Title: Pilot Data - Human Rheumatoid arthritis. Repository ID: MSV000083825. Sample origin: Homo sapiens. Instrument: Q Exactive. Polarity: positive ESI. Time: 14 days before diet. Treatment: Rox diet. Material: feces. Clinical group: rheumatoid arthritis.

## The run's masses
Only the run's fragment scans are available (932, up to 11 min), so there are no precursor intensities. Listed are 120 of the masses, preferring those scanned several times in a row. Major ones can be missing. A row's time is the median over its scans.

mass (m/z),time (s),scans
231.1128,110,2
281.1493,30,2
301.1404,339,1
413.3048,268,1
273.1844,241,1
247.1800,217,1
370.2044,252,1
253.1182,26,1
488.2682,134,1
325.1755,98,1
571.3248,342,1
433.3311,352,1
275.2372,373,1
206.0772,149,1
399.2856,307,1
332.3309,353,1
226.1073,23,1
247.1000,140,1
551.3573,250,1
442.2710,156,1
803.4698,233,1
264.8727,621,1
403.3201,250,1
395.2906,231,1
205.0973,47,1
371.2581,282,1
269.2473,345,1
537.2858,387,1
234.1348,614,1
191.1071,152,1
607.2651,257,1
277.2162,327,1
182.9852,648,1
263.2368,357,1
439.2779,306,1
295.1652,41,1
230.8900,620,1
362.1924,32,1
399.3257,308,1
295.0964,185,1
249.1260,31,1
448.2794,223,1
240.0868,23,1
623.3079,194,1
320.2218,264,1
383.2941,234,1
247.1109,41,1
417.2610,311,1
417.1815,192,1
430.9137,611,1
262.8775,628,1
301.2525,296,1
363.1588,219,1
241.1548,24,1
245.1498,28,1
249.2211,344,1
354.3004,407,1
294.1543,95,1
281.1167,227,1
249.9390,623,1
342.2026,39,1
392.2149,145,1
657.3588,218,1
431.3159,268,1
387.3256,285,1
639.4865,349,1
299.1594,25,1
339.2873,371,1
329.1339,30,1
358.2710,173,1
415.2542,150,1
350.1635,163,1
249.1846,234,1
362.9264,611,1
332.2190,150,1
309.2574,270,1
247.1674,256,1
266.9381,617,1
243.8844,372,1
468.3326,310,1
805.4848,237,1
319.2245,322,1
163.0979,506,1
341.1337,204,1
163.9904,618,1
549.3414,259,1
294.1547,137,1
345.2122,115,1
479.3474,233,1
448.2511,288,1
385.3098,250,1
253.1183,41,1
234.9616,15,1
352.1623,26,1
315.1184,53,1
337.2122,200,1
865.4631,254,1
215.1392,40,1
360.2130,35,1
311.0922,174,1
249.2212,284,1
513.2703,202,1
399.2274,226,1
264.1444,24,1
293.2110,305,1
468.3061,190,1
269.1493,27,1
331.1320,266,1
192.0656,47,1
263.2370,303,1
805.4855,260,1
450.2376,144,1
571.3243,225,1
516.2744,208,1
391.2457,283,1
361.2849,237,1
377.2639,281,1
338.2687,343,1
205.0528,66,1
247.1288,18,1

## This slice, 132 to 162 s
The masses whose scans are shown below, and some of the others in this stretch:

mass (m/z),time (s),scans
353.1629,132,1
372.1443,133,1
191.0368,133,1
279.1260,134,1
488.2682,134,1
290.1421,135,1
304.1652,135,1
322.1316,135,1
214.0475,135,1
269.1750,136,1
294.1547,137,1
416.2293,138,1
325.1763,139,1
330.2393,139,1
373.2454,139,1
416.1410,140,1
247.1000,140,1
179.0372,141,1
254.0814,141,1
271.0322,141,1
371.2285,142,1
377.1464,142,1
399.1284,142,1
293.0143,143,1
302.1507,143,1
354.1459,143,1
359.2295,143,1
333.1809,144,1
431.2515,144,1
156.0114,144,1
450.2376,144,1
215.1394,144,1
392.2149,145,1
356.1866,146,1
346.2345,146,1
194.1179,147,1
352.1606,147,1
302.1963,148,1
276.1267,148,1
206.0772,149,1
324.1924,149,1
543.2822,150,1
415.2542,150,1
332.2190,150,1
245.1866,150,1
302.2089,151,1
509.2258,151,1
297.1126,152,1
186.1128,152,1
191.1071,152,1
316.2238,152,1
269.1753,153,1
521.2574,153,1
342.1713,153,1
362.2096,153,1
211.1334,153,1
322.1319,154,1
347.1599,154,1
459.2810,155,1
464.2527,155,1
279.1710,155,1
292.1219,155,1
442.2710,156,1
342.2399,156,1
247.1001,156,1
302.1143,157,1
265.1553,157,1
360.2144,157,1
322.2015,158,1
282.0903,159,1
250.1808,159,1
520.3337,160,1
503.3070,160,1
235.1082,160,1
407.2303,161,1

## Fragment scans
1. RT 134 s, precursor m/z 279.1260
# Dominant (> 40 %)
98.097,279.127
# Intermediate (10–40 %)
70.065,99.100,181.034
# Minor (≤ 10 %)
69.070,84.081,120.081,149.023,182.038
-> Small ions: 98.097 C6H12N+, 84.081 C5H10N+, 70.065 C4H8N+, 69.070 C5H9+. No formula scored well. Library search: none.

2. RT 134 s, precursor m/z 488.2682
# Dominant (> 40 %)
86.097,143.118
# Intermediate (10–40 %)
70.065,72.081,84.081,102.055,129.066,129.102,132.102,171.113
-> Small ions: 171.113 C8H15N2O2+, 143.118 C7H15N2O+, 132.102 C6H14NO2+, 129.102 C6H13N2O+, 129.066 C5H9N2O2+, 102.055 C4H8NO2+, 86.097 C5H12N+, 84.081 C5H10N+, 72.081 C4H10N+, 70.065 C4H8N+. No formula scored well. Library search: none.

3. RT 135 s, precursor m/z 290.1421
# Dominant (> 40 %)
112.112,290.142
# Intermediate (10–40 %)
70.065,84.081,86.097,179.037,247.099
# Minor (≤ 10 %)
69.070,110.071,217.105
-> Tentative composition C16H21ClN3+. A better scan would help confirm this. Confidence 0.81.
Peak formulas, by exact mass:
  290.142 C16H21ClN3+ (precursor)
  247.099 C14H16ClN2+ (loss of C2H5N)
  179.037 C9H8ClN2+
  112.112 C7H14N+
  110.071 C5H8N3+
  86.097 C5H12N+
  84.081 C5H10N+
  70.065 C4H8N+
  69.070 C5H9+

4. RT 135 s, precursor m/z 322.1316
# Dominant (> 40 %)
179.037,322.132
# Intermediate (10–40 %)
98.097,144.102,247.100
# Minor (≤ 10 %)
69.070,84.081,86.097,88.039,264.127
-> C16H21ClN3O2+; most likely C16H20ClN3O2 as [M+H]+. No structure assigned. Confidence 1.00.
Peak formulas, by exact mass:
  322.132 C16H21ClN3O2+ (precursor)
  264.127 C14H19ClN3+ (loss of C2H2O2)
  247.100 C14H16ClN2+ (loss of C2H5NO2)
  179.037 C9H8ClN2+
  144.102 C7H14NO2+
  98.097 C6H12N+
  88.039 C3H6NO2+
  86.097 C5H12N+
  84.081 C5H10N+
  69.070 C5H9+
Ranked candidates for C16H20ClN3O2 [M+H]+:
  CC(CCCNC(=O)CO)Nc1ccnc2cc(Cl)ccc12 15%
  CC(CCCNCC(=O)O)Nc1ccnc2cc(Cl)ccc12 (in silico) 13%
  not listed 72%

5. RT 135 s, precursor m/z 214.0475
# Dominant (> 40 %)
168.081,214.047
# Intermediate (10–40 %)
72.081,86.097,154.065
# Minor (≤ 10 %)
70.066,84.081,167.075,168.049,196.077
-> Tentative composition C10H9NNaO3+. This spectrum alone may not be enough to confirm it.

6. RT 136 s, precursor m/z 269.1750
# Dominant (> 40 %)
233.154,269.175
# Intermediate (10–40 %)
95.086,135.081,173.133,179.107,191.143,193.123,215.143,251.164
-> Neutral losses: H2O to 251.164, 2 H2O to 233.154, 3 H2O to 215.143. Small ions: 135.081 C9H11O+, 95.086 C7H11+. No formula scored well. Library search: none.

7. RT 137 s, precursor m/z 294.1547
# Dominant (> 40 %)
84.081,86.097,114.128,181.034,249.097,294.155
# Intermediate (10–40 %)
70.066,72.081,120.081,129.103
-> Tentative composition C12H24NO7+. This spectrum alone may not be enough to confirm it. Confidence 0.72.
Peak formulas, by exact mass:
  294.155 C12H24NO7+ (precursor)
  249.097 C10H17O7+ (loss of C2H7N)
  181.034 C5H9O7+
  120.081 C8H10N+
  114.128 C7H16N+
  86.097 C5H12N+
  84.081 C5H10N+
  72.081 C4H10N+
  70.066 C4H8N+
Ranked candidates for C12H23NO7 [M+H]+:
  CC(C)CC(NC(C=O)C(O)C(O)C(O)CO)C(=O)O 28%
  CC(C)CC(NCC(=O)C(O)C(O)C(O)CO)C(=O)O 4%
  not listed 68%

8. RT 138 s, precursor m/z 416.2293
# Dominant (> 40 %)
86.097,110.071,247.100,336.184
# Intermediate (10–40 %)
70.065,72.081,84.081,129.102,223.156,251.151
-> Composition C21H30N5O4+; not identified further. Confidence 0.98.
Peak formulas, by exact mass:
  251.151 C12H19N4O2+
  223.156 C11H19N4O+
  129.102 C6H13N2O+
  110.071 C5H8N3+
  86.097 C5H12N+
  84.081 C5H10N+
  72.081 C4H10N+
  70.065 C4H8N+

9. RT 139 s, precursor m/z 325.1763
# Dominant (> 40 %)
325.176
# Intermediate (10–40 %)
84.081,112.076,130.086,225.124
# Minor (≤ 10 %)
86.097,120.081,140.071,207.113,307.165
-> Tentative composition C16H25N2O5+. Confidence 0.56.
Peak formulas, by exact mass:
  325.176 C16H25N2O5+ (precursor)
  307.165 C16H23N2O4+ (loss of H2O)
  225.124 C11H17N2O3+
  207.113 C11H15N2O2+
  140.071 C7H10NO2+
  130.086 C6H12NO2+
  120.081 C8H10N+
  112.076 C6H10NO+
  86.097 C5H12N+
  84.081 C5H10N+

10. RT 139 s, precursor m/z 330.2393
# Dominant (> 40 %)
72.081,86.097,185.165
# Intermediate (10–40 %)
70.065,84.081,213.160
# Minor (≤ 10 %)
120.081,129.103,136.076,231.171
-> C16H32N3O4+; most likely C16H31N3O4 as [M+H]+. No structure assigned. Confidence 0.99.
Peak formulas, by exact mass:
  231.171 C11H23N2O3+ (loss of C5H9NO)
  213.160 C11H21N2O2+
  185.165 C10H21N2O+
  136.076 C8H10NO+
  129.103 C6H13N2O+
  120.081 C8H10N+
  86.097 C5H12N+
  84.081 C5H10N+
  72.081 C4H10N+
  70.065 C4H8N+
Ranked candidates for C16H31N3O4 [M+H]+:
  Leu-Val-Val, CC(C)CC(N)C(=O)NC(C(=O)NC(C(=O)O)C(C)C)C(C)C 11%
  Ile-Val-Val, CCC(C)C(N)C(=O)NC(C(=O)NC(C(=O)O)C(C)C)C(C)C 5%
  Val-Ile-Val, CCC(C)C(NC(=O)C(N)C(C)C)C(=O)NC(C(=O)O)C(C)C 5%
  Val-Leu-Val, CC(C)CC(NC(=O)C(N)C(C)C)C(=O)NC(C(=O)O)C(C)C 3%
  not listed 76%

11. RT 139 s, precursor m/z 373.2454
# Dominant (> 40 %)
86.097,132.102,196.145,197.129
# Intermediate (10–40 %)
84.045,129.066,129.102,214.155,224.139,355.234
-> C17H33N4O5+; most likely C17H32N4O5 as [M+H]+. No structure assigned. Confidence 0.99.
Peak formulas, by exact mass:
  355.234 C17H31N4O4+ (loss of H2O)
  224.139 C11H18N3O2+
  214.155 C10H20N3O2+
  197.129 C10H17N2O2+
  196.145 C10H18N3O+
  132.102 C6H14NO2+
  129.102 C6H13N2O+
  129.066 C5H9N2O2+
  86.097 C5H12N+
  84.045 C4H6NO+
Ranked candidates for C17H32N4O5 [M+H]+:
  Gln-Ile-Leu, CCC(C)C(NC(=O)C(N)CCC(N)=O)C(=O)NC(CC(C)C)C(=O)O 8%
  Gln-Leu-Ile, CCC(C)C(NC(=O)C(CC(C)C)NC(=O)C(N)CCC(N)=O)C(=O)O 5%
  Gln-Leu-Leu, CC(C)CC(NC(=O)C(CC(C)C)NC(=O)C(N)CCC(N)=O)C(=O)O 5%
  not listed 82%

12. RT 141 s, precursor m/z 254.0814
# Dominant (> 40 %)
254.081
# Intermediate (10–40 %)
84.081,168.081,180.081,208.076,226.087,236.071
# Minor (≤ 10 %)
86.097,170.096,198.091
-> Composition C15H12NO3+; not identified further. Confidence 0.99.
Peak formulas, by exact mass:
  254.081 C15H12NO3+ (precursor)
  236.071 C15H10NO2+ (loss of H2O)
  226.087 C14H12NO2+ (loss of CO)
  208.076 C14H10NO+ (loss of CH2O2)
  198.091 C13H12NO+ (loss of C2O2)
  180.081 C13H10N+ (loss of C2H2O3)
  170.096 C12H12N+ (loss of C3O3)
  168.081 C12H10N+ (loss of C3H2O3)

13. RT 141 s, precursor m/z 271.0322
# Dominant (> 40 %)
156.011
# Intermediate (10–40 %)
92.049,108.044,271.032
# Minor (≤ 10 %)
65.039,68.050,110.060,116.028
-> C9H10N4O2S2, seen as [M+H]+. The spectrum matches sulfamethizole, Cc1nnc(NS(=O)(=O)c2ccc(N)cc2)s1 (MSI level 2).
Peak formulas, by exact mass:
  271.032 C9H11N4O2S2+ (precursor)
  156.011 C6H6NO2S+ (piece *S(=O)(=O)c1ccc(N)cc1)
  116.028 C3H6N3S+
  110.060 C6H8NO+
  108.044 C6H6NO+
  92.049 C6H6N+ (piece *c1ccc(N)cc1)

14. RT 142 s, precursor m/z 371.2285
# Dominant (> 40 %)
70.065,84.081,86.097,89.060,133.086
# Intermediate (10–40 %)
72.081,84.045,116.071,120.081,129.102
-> Tentative composition C17H31N4O5+. Another ion of the same compound would help confirm this. Confidence 0.80.
Peak formulas, by exact mass:
  129.102 C6H13N2O+
  120.081 C8H10N+
  116.071 C5H10NO2+
  86.097 C5H12N+
  84.081 C5H10N+
  84.045 C4H6NO+
  72.081 C4H10N+
  70.065 C4H8N+

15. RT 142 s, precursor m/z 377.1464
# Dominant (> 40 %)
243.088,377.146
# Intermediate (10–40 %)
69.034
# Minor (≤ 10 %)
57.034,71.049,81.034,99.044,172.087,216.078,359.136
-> Putatively Riboflavin (C17H20N4O6, [M+H]+): Cc1cc2nc3c(=O)[nH]c(=O)nc-3n(CC(O)C(O)C(O)CO)c2cc1C.
Peak formulas, by exact mass:
  377.146 C17H21N4O6+ (precursor)
  359.136 C17H19N4O5+ (loss of H2O)
  243.088 C12H11N4O2+ (piece *n1c2nc(=O)[nH]c(=O)c-2nc2cc(C)c(C)cc21)
  216.078 C11H10N3O2+
  172.087 C10H10N3+
  99.044 C5H7O2+
  81.034 C5H5O+
  71.049 C4H7O+
  69.034 C4H5O+
  57.034 C3H5O+

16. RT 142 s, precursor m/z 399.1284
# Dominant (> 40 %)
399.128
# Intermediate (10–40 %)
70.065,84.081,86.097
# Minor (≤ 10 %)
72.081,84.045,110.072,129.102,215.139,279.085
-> Comes out with scan 15, and the two masses fit one molecule, C17H20N4O6, as [M+H]+ there and [M+Na]+ here. Likely Riboflavin, Cc1cc2nc3c(=O)[nH]c(=O)nc-3n(CC(O)C(O)C(O)CO)c2cc1C (C17H20N4O6, [M+Na]+). Confidence 0.79.
Peak formulas, by exact mass:
  399.128 C17H20N4NaO6+ (precursor)
  129.102 C6H13N2O+
  110.072 C5H8N3+
  86.097 C5H12N+
  84.081 C5H10N+
  84.045 C4H6NO+
  72.081 C4H10N+
  70.065 C4H8N+
Ranked candidates for C17H20N4O6 [M+Na]+:
  Riboflavin, Cc1cc2nc3c(=O)[nH]c(=O)nc-3n(CC(O)C(O)C(O)CO)c2cc1C 79%
  not listed 21%

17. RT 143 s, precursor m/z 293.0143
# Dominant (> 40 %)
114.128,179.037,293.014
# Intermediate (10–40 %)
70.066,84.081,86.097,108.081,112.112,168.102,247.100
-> Comes out with scan 13, and together they fit one molecule, C9H10N4O2S2, as [M+H]+ there and [M+Na]+ here. So this ion is probably C9H10N4NaO2S2+.

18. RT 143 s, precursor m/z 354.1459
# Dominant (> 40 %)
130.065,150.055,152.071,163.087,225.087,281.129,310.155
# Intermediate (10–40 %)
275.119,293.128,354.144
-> C19H20N3O4+; most likely C19H19N3O4 as [M+H]+. No structure assigned. Confidence 0.87.
Peak formulas, by exact mass:
  354.144 C19H20N3O4+ (precursor)
  310.155 C18H20N3O2+ (loss of CO2)
  293.128 C18H17N2O2+ (loss of CH3NO2)
  281.129 C17H17N2O2+ (loss of C2H3NO2)
  275.119 C18H15N2O+ (loss of CH5NO3)
  225.087 C10H13N2O4+
  163.087 C9H11N2O+
  152.071 C8H10NO2+
  150.055 C8H8NO2+
  130.065 C9H8N+
Ranked candidates for C19H19N3O4 [M+H]+:
  Cc1ncc(CO)c(C2NC(C(=O)O)Cc3c2[nH]c2ccccc32)c1O 46%
  Cc1ncc(CO)c(C=NC(Cc2c[nH]c3ccccc23)C(=O)O)c1O 9%
  O=C(O)C1=CC(=CC=NC(Cc2c[nH]c3ccccc23)C(=O)O)CCN1 3%
  not listed 42%

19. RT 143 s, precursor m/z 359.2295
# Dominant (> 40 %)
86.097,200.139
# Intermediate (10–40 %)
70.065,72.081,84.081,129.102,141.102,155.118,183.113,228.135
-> [M+H]+ of C16H30N4O5; a weak lead is Asn-Ile-Leu, CCC(C)C(NC(=O)C(N)CC(N)=O)C(=O)NC(CC(C)C)C(=O)O or something close to it. Confidence 0.51.
Peak formulas, by exact mass:
  228.135 C10H18N3O3+
  200.139 C9H18N3O2+
  183.113 C9H15N2O2+
  155.118 C8H15N2O+
  141.102 C7H13N2O+
  129.102 C6H13N2O+
  86.097 C5H12N+
  84.081 C5H10N+
  72.081 C4H10N+
  70.065 C4H8N+

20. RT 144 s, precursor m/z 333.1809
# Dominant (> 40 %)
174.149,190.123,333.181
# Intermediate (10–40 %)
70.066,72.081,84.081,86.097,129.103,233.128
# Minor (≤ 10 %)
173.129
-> Tentative composition C18H25N2O4+. Confidence 0.75.
Peak formulas, by exact mass:
  333.181 C18H25N2O4+ (precursor)
  233.128 C13H17N2O2+
  190.123 C12H16NO+
  174.149 C9H20NO2+
  173.129 C8H17N2O2+
  129.103 C6H13N2O+
  86.097 C5H12N+
  84.081 C5H10N+
  72.081 C4H10N+
  70.066 C4H8N+
Ranked candidates for C18H24N2O4 [M+H]+:
  CC(C)C(NC(=O)Cc1ccccc1)C(=O)N1CCCC1C(=O)O 16%
  not listed 84%

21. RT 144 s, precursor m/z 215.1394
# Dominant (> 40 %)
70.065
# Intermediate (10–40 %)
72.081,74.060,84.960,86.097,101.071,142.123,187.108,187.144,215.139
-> C10H19N2O3+; most likely C10H18N2O3 as [M+H]+. No structure assigned. Confidence 0.87.
Peak formulas, by exact mass:
  215.139 C10H19N2O3+ (precursor)
  187.144 C9H19N2O2+ (loss of CO)
  187.108 C8H15N2O3+ (loss of C2H4)
  142.123 C8H16NO+ (loss of C2H3NO2)
  101.071 C4H9N2O+
  86.097 C5H12N+
  74.060 C3H8NO+
  72.081 C4H10N+
  70.065 C4H8N+

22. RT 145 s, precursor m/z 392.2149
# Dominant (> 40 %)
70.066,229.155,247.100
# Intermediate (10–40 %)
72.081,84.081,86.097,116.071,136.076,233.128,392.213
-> Tentative composition C18H31N3NaO5+. Another ion of the same compound would help confirm this. Confidence 0.69.
Peak formulas, by exact mass:
  392.213 C18H31N3NaO5+ (precursor)
  233.128 C13H17N2O2+
  229.155 C11H21N2O3+
  136.076 C8H10NO+
  116.071 C5H10NO2+
  86.097 C5H12N+
  84.081 C5H10N+
  72.081 C4H10N+
  70.066 C4H8N+

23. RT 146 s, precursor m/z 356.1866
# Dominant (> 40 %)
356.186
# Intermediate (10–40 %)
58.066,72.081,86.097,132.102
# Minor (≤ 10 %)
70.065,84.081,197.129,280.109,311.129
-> Neutral losses: C2H7N to 311.129. Small ions: 132.102 C6H14NO2+, 86.097 C5H12N+, 84.081 C5H10N+, 72.081 C4H10N+, 70.065 C4H8N+, 58.066 C3H8N+. Ranked ion formulas (unconfirmed): C21H26NO4+ 0.30. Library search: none.

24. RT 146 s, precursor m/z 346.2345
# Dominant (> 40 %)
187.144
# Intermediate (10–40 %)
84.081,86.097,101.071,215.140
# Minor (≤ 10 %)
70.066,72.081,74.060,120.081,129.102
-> C16H32N3O5+; most likely C16H31N3O5 as [M+H]+. No structure assigned. Confidence 0.99. Class: Polypeptides.
Peak formulas, by exact mass:
  215.140 C10H19N2O3+
  187.144 C9H19N2O2+
  129.102 C6H13N2O+
  120.081 C8H10N+
  101.071 C4H9N2O+
  86.097 C5H12N+
  84.081 C5H10N+
  74.060 C3H8NO+
  72.081 C4H10N+
  70.066 C4H8N+
Ranked candidates for C16H31N3O5 [M+H]+:
  Thr-Ile-Ile, CCC(C)C(NC(=O)C(NC(=O)C(N)C(C)O)C(C)CC)C(=O)O 18%
  Thr-Leu-Ile, CCC(C)C(NC(=O)C(CC(C)C)NC(=O)C(N)C(C)O)C(=O)O 5%
  Thr-Ile-Leu, CCC(C)C(NC(=O)C(N)C(C)O)C(=O)NC(CC(C)C)C(=O)O 4%
  not listed 73%

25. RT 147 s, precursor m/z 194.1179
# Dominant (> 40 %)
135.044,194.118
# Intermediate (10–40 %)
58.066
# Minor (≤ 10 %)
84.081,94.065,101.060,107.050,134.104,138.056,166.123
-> [M]+ of C11H16NO2; best candidate, uncertain: (4-carboxyphenyl)methyl-trimethylazanium, C[N+](C)(C)Cc1ccc(C(=O)O)cc1. Confidence 0.55.
Peak formulas, by exact mass:
  194.118 C11H16NO2+ (precursor)
  166.123 C10H16NO+ (loss of CO)
  138.056 C7H8NO2+ (loss of C4H8)
  135.044 C8H7O2+ (loss of C3H9N)
  107.050 C7H7O+ (loss of C4H9NO)
  101.060 C5H9O2+ (loss of C6H7N)
  94.065 C6H8N+
  84.081 C5H10N+
  58.066 C3H8N+
Ranked candidates for C11H16NO2 [M]+:
  (4-carboxyphenyl)methyl-trimethylazanium, C[N+](C)(C)Cc1ccc(C(=O)O)cc1 55%
  (3-carboxyphenyl)methyl-trimethylazanium, C[N+](C)(C)Cc1cccc(C(=O)O)c1 6%
  not listed 39%

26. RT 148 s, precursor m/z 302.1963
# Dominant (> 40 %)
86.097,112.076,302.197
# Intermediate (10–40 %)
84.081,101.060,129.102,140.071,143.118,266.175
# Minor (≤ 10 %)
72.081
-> C15H28NO5+; most likely C15H27NO5 as [M+H]+. No structure assigned. A better scan would help confirm this. Confidence 0.83.
Peak formulas, by exact mass:
  302.197 C15H28NO5+ (precursor)
  266.175 C15H24NO3+ (loss of 2 H2O)
  140.071 C7H10NO2+
  112.076 C6H10NO+
  101.060 C5H9O2+
  86.097 C5H12N+
  84.081 C5H10N+
  72.081 C4H10N+

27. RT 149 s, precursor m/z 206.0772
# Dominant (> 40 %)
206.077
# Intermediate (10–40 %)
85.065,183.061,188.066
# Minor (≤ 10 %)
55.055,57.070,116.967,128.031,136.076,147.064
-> Neutral losses: H2O to 188.066. Small ions: 136.076 C8H10NO+, 85.065 C5H9O+. No formula scored well. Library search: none.

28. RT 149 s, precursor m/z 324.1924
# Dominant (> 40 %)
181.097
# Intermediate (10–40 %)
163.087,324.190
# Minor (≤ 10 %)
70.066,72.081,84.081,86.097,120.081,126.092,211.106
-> Ranked ion formulas (unconfirmed): C16H26N3O4+ 0.64. If right, neutral C16H25N3O4, [M+H]+. Under C16H26N3O4+: assigned product ions: 181.097 C9H13N2O2+, 163.087 C9H11N2O+, 86.097 C5H12N+, 84.081 C5H10N+, 70.066 C4H8N+. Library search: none.

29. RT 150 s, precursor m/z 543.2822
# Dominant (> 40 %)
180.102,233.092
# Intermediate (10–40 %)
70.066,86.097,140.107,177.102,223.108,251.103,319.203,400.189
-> Small ions: 140.107 C8H14NO+, 86.097 C5H12N+, 70.066 C4H8N+. Ranked ion formulas (unconfirmed): C28H39N4O7+ 0.12. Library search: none.

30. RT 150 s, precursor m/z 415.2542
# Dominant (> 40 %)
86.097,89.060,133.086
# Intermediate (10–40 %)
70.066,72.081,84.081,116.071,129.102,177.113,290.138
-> Small ions: 133.086 C6H13O3+, 129.102 C6H13N2O+, 116.071 C5H10NO2+, 89.060 C4H9O2+, 86.097 C5H12N+, 84.081 C5H10N+, 72.081 C4H10N+, 70.066 C4H8N+. Ranked ion formulas (unconfirmed): C19H35N4O6+ 0.10. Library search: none.

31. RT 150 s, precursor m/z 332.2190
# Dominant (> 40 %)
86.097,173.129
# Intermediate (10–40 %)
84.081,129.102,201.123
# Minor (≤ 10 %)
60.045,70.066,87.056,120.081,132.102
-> C15H30N3O5+; most likely C15H29N3O5 as [M+H]+. No structure assigned. Confidence 0.96.
Peak formulas, by exact mass:
  201.123 C9H17N2O3+
  173.129 C8H17N2O2+
  132.102 C6H14NO2+
  129.102 C6H13N2O+
  120.081 C8H10N+
  87.056 C3H7N2O+
  86.097 C5H12N+
  84.081 C5H10N+
  70.066 C4H8N+
  60.045 C2H6NO+
Ranked candidates for C15H29N3O5 [M+H]+:
  Ser-Ile-Ile, CCC(C)C(NC(=O)C(NC(=O)C(N)CO)C(C)CC)C(=O)O 16%
  Ser-Ile-Leu, CCC(C)C(NC(=O)C(N)CO)C(=O)NC(CC(C)C)C(=O)O 10%
  Ser-Leu-Leu, CC(C)CC(NC(=O)C(CC(C)C)NC(=O)C(N)CO)C(=O)O 4%
  Ser-Leu-Ile, CCC(C)C(NC(=O)C(CC(C)C)NC(=O)C(N)CO)C(=O)O 4%
  not listed 66%

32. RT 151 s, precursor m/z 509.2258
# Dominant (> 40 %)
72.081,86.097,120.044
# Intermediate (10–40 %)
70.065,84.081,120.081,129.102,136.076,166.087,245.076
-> C23H33N4O9+; most likely C23H32N4O9 as [M+H]+. No structure assigned. Confidence 0.90.
Peak formulas, by exact mass:
  245.076 C9H13N2O6+
  166.087 C9H12NO2+
  136.076 C8H10NO+
  129.102 C6H13N2O+
  120.081 C8H10N+
  120.044 C7H6NO+
  86.097 C5H12N+
  84.081 C5H10N+
  72.081 C4H10N+
  70.065 C4H8N+
Ranked candidates for C23H32N4O9 [M+H]+:
  CC(C)C(NC(=O)C(CC(=O)O)NC(=O)C(N)CCC(=O)O)C(=O)NC(Cc1ccccc1)C(=O)O (in silico) 17%
  not listed 83%

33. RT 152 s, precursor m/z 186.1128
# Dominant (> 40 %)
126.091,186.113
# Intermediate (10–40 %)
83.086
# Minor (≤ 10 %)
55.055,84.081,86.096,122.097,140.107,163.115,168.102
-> Composition C9H16NO3+; not identified further. Confidence 0.99.
Peak formulas, by exact mass:
  186.113 C9H16NO3+ (precursor)
  140.107 C8H14NO+ (loss of CH2O2)
  126.091 C7H12NO+ (loss of C2H4O2)
  83.086 C6H11+

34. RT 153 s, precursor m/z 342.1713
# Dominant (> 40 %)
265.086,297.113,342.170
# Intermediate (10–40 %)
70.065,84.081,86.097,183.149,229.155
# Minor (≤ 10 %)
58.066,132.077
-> Tentative composition C20H24NO4+. Confidence 0.82.
Peak formulas, by exact mass:
  342.170 C20H24NO4+ (precursor)
  297.113 C18H17O4+ (loss of C2H7N)
  265.086 C17H13O3+
  86.097 C5H12N+
  84.081 C5H10N+
  70.065 C4H8N+
  58.066 C3H8N+

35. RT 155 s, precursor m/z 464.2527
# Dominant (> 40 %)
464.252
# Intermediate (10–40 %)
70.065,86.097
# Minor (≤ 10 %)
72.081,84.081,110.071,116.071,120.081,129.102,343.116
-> C25H35N3NaO4+; most likely C25H35N3O4 as [M+Na]+. No structure assigned. Another ion of the same compound would help confirm this. Confidence 0.91.
Peak formulas, by exact mass:
  464.252 C25H35N3NaO4+ (precursor)
  129.102 C6H13N2O+
  120.081 C8H10N+
  116.071 C5H10NO2+
  110.071 C5H8N3+
  86.097 C5H12N+
  84.081 C5H10N+
  72.081 C4H10N+
  70.065 C4H8N+

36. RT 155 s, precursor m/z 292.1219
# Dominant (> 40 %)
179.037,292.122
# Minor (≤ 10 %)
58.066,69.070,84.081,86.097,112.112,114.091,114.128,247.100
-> C15H19ClN3O+; most likely C15H18ClN3O as [M+H]+. No structure assigned. Confidence 0.83.
Peak formulas, by exact mass:
  292.122 C15H19ClN3O+ (precursor)
  247.100 C14H16ClN2+ (loss of CH3NO)
  179.037 C9H8ClN2+
  114.128 C7H16N+
  114.091 C6H12NO+
  112.112 C7H14N+
  86.097 C5H12N+
  84.081 C5H10N+
  69.070 C5H9+
  58.066 C3H8N+
Ranked candidates for C15H18ClN3O [M+H]+:
  CC(CCCNC=O)Nc1ccnc2cc(Cl)ccc12 (in silico) 14%
  not listed 86%

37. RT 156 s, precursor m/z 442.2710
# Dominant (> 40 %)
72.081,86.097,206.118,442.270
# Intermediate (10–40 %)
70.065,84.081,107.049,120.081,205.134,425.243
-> Elutes with scan 35, and together they fit one molecule, C25H35N3O4, as [M+Na]+ there and [M+H]+ here. So this ion is probably C25H36N3O4+.
Peak formulas, by exact mass:
  442.270 C25H36N3O4+ (precursor)
  425.243 C25H33N2O4+ (loss of NH3)
  206.118 C12H16NO2+
  205.134 C12H17N2O+
  120.081 C8H10N+
  107.049 C7H7O+
  86.097 C5H12N+
  84.081 C5H10N+
  72.081 C4H10N+
  70.065 C4H8N+
Ranked candidates for C25H35N3O4 [M+H]+:
  NCCCCN(CCCNC(=O)CCc1ccc(O)cc1)C(=O)CCc1ccc(O)cc1 (in silico) 17%
  O=C(CCc1ccc(O)cc1)NCCCCNCCCNC(=O)CCc1ccc(O)cc1 (in silico) 3%
  not listed 80%

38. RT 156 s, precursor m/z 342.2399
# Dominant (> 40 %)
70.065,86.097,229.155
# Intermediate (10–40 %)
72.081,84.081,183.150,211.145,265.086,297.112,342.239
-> C17H31N3O4, [M+H]+: diprotin A or an isomer (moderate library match). CCC(C)C(NC(=O)C1CCCN1C(=O)C(N)C(C)CC)C(=O)O.
Peak formulas, by exact mass:
  342.239 C17H32N3O4+ (precursor)
  229.155 C11H21N2O3+
  211.145 C11H19N2O2+
  183.150 C10H19N2O+
  86.097 C5H12N+
  84.081 C5H10N+
  72.081 C4H10N+
  70.065 C4H8N+

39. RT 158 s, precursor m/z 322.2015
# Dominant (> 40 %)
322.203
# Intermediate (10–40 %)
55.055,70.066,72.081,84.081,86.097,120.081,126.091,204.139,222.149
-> Composition C18H28NO4+; not identified further. Confidence 0.93.
Peak formulas, by exact mass:
  322.203 C18H28NO4+ (precursor)
  222.149 C13H20NO2+
  204.139 C13H18NO+
  126.091 C7H12NO+
  120.081 C8H10N+
  86.097 C5H12N+
  84.081 C5H10N+
  72.081 C4H10N+
  70.066 C4H8N+
  55.055 C4H7+

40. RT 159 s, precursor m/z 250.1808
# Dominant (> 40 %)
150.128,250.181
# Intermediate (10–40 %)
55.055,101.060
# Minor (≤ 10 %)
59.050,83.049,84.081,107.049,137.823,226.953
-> Composition C15H24NO2+; not identified further. Confidence 1.00.
Peak formulas, by exact mass:
  250.181 C15H24NO2+ (precursor)
  150.128 C10H16N+
  107.049 C7H7O+
  101.060 C5H9O2+
  84.081 C5H10N+
  83.049 C5H7O+
  55.055 C4H7+

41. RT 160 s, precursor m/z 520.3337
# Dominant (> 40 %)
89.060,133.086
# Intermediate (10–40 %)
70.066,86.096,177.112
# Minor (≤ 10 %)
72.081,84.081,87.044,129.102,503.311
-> Composition C22H50NO12+; not identified further. Confidence 0.98.
Peak formulas, by exact mass:
  177.112 C8H17O4+
  133.086 C6H13O3+
  89.060 C4H9O2+
  87.044 C4H7O2+

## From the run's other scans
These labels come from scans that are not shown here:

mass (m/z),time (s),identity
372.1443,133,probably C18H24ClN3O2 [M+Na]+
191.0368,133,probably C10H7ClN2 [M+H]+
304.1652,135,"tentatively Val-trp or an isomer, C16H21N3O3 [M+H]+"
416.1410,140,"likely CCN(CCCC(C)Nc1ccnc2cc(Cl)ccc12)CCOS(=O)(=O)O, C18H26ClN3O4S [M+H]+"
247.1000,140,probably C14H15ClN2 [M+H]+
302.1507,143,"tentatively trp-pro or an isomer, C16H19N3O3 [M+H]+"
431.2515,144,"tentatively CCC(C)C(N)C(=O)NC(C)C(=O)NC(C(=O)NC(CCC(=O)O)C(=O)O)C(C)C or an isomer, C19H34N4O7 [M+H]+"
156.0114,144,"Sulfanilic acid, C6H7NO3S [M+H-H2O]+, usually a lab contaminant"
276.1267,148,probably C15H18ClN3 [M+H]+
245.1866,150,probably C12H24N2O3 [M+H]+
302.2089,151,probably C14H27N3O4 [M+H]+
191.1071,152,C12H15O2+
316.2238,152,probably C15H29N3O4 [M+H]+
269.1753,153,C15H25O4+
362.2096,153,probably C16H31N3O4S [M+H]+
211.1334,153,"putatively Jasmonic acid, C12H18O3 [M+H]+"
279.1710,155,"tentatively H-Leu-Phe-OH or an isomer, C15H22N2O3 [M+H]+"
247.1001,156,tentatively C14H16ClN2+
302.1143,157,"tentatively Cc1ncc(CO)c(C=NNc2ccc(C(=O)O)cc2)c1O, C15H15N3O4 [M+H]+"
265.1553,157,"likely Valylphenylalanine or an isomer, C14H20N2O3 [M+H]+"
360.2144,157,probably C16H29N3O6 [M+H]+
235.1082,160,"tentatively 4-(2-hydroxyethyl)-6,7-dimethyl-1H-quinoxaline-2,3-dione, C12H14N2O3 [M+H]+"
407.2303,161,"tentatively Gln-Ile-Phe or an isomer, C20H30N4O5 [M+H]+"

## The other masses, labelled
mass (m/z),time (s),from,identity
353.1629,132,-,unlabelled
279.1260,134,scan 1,unlabelled
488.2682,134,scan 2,unlabelled
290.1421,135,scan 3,tentatively C16H21ClN3+
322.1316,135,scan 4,probably C16H20ClN3O2 [M+H]+
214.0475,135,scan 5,tentatively C10H9NNaO3+
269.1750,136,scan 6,unlabelled
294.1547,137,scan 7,tentatively C12H24NO7+
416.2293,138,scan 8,C21H30N5O4+
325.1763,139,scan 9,tentatively C16H25N2O5+
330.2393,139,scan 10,probably C16H31N3O4 [M+H]+
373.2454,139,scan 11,probably C17H32N4O5 [M+H]+
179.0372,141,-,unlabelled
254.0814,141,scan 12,C15H12NO3+
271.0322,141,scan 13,"putatively sulfamethizole, C9H10N4O2S2 [M+H]+, often an added standard"
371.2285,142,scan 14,tentatively C17H31N4O5+
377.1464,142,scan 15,"putatively Riboflavin, C17H20N4O6 [M+H]+"
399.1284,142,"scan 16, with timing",probably [M+Na]+ of the molecule that gives 377.1464 (putatively Riboflavin)
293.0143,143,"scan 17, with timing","probably [M+Na]+ of the molecule that gives 271.0322 (putatively sulfamethizole), often an added standard"
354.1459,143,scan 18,probably C19H19N3O4 [M+H]+
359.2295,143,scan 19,"tentatively Asn-Ile-Leu or an isomer, C16H30N4O5 [M+H]+"
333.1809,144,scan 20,tentatively C18H25N2O4+
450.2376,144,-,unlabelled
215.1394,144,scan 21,probably C10H18N2O3 [M+H]+
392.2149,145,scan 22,tentatively C18H31N3NaO5+
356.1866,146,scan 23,unlabelled
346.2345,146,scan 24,probably C16H31N3O5 [M+H]+
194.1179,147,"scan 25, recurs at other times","tentatively (4-carboxyphenyl)methyl-trimethylazanium, C11H16NO2 [M]+, usually a lab contaminant (perhaps background, or a peak's tail)"
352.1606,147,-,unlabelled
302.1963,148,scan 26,probably C15H27NO5 [M+H]+
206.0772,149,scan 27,unlabelled
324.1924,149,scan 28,unlabelled
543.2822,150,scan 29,unlabelled
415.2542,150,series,"likely an ethoxylated polymer, in a series 44.026 Da apart in neutral mass"
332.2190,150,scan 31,probably C15H29N3O5 [M+H]+
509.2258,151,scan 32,probably C23H32N4O9 [M+H]+
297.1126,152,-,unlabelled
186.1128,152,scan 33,C9H16NO3+
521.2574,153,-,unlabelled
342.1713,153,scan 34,tentatively C20H24NO4+
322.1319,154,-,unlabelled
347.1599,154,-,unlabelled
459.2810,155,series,"likely an ethoxylated polymer, in a series 44.026 Da apart in neutral mass"
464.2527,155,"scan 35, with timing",probably [M+Na]+ of the molecule that gives 442.2710 (C25H35N3O4)
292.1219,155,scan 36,probably C15H18ClN3O [M+H]+
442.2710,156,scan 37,probably C25H35N3O4 [M+H]+
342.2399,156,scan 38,"tentatively diprotin A or an isomer, C17H31N3O4 [M+H]+"
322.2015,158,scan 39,C18H28NO4+
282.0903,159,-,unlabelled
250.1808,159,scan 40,C15H24NO2+
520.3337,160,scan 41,C22H50NO12+
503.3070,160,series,"likely an ethoxylated polymer, in a series 44.026 Da apart in neutral mass"

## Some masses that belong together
- At 141 s, 2 masses probably come from one molecule, putatively sulfamethizole (C9H10N4O2S2), often an added standard: 271.0322 [M+H]+ and 293.0143 [M+Na]+.
- At 142 s, 2 masses probably come from one molecule, putatively Riboflavin (C17H20N4O6): 377.1464 [M+H]+ and 399.1284 [M+Na]+.
- At 156 s, 2 masses probably come from one molecule, C25H35N3O4: 442.2710 [M+H]+ and 464.2527 [M+Na]+.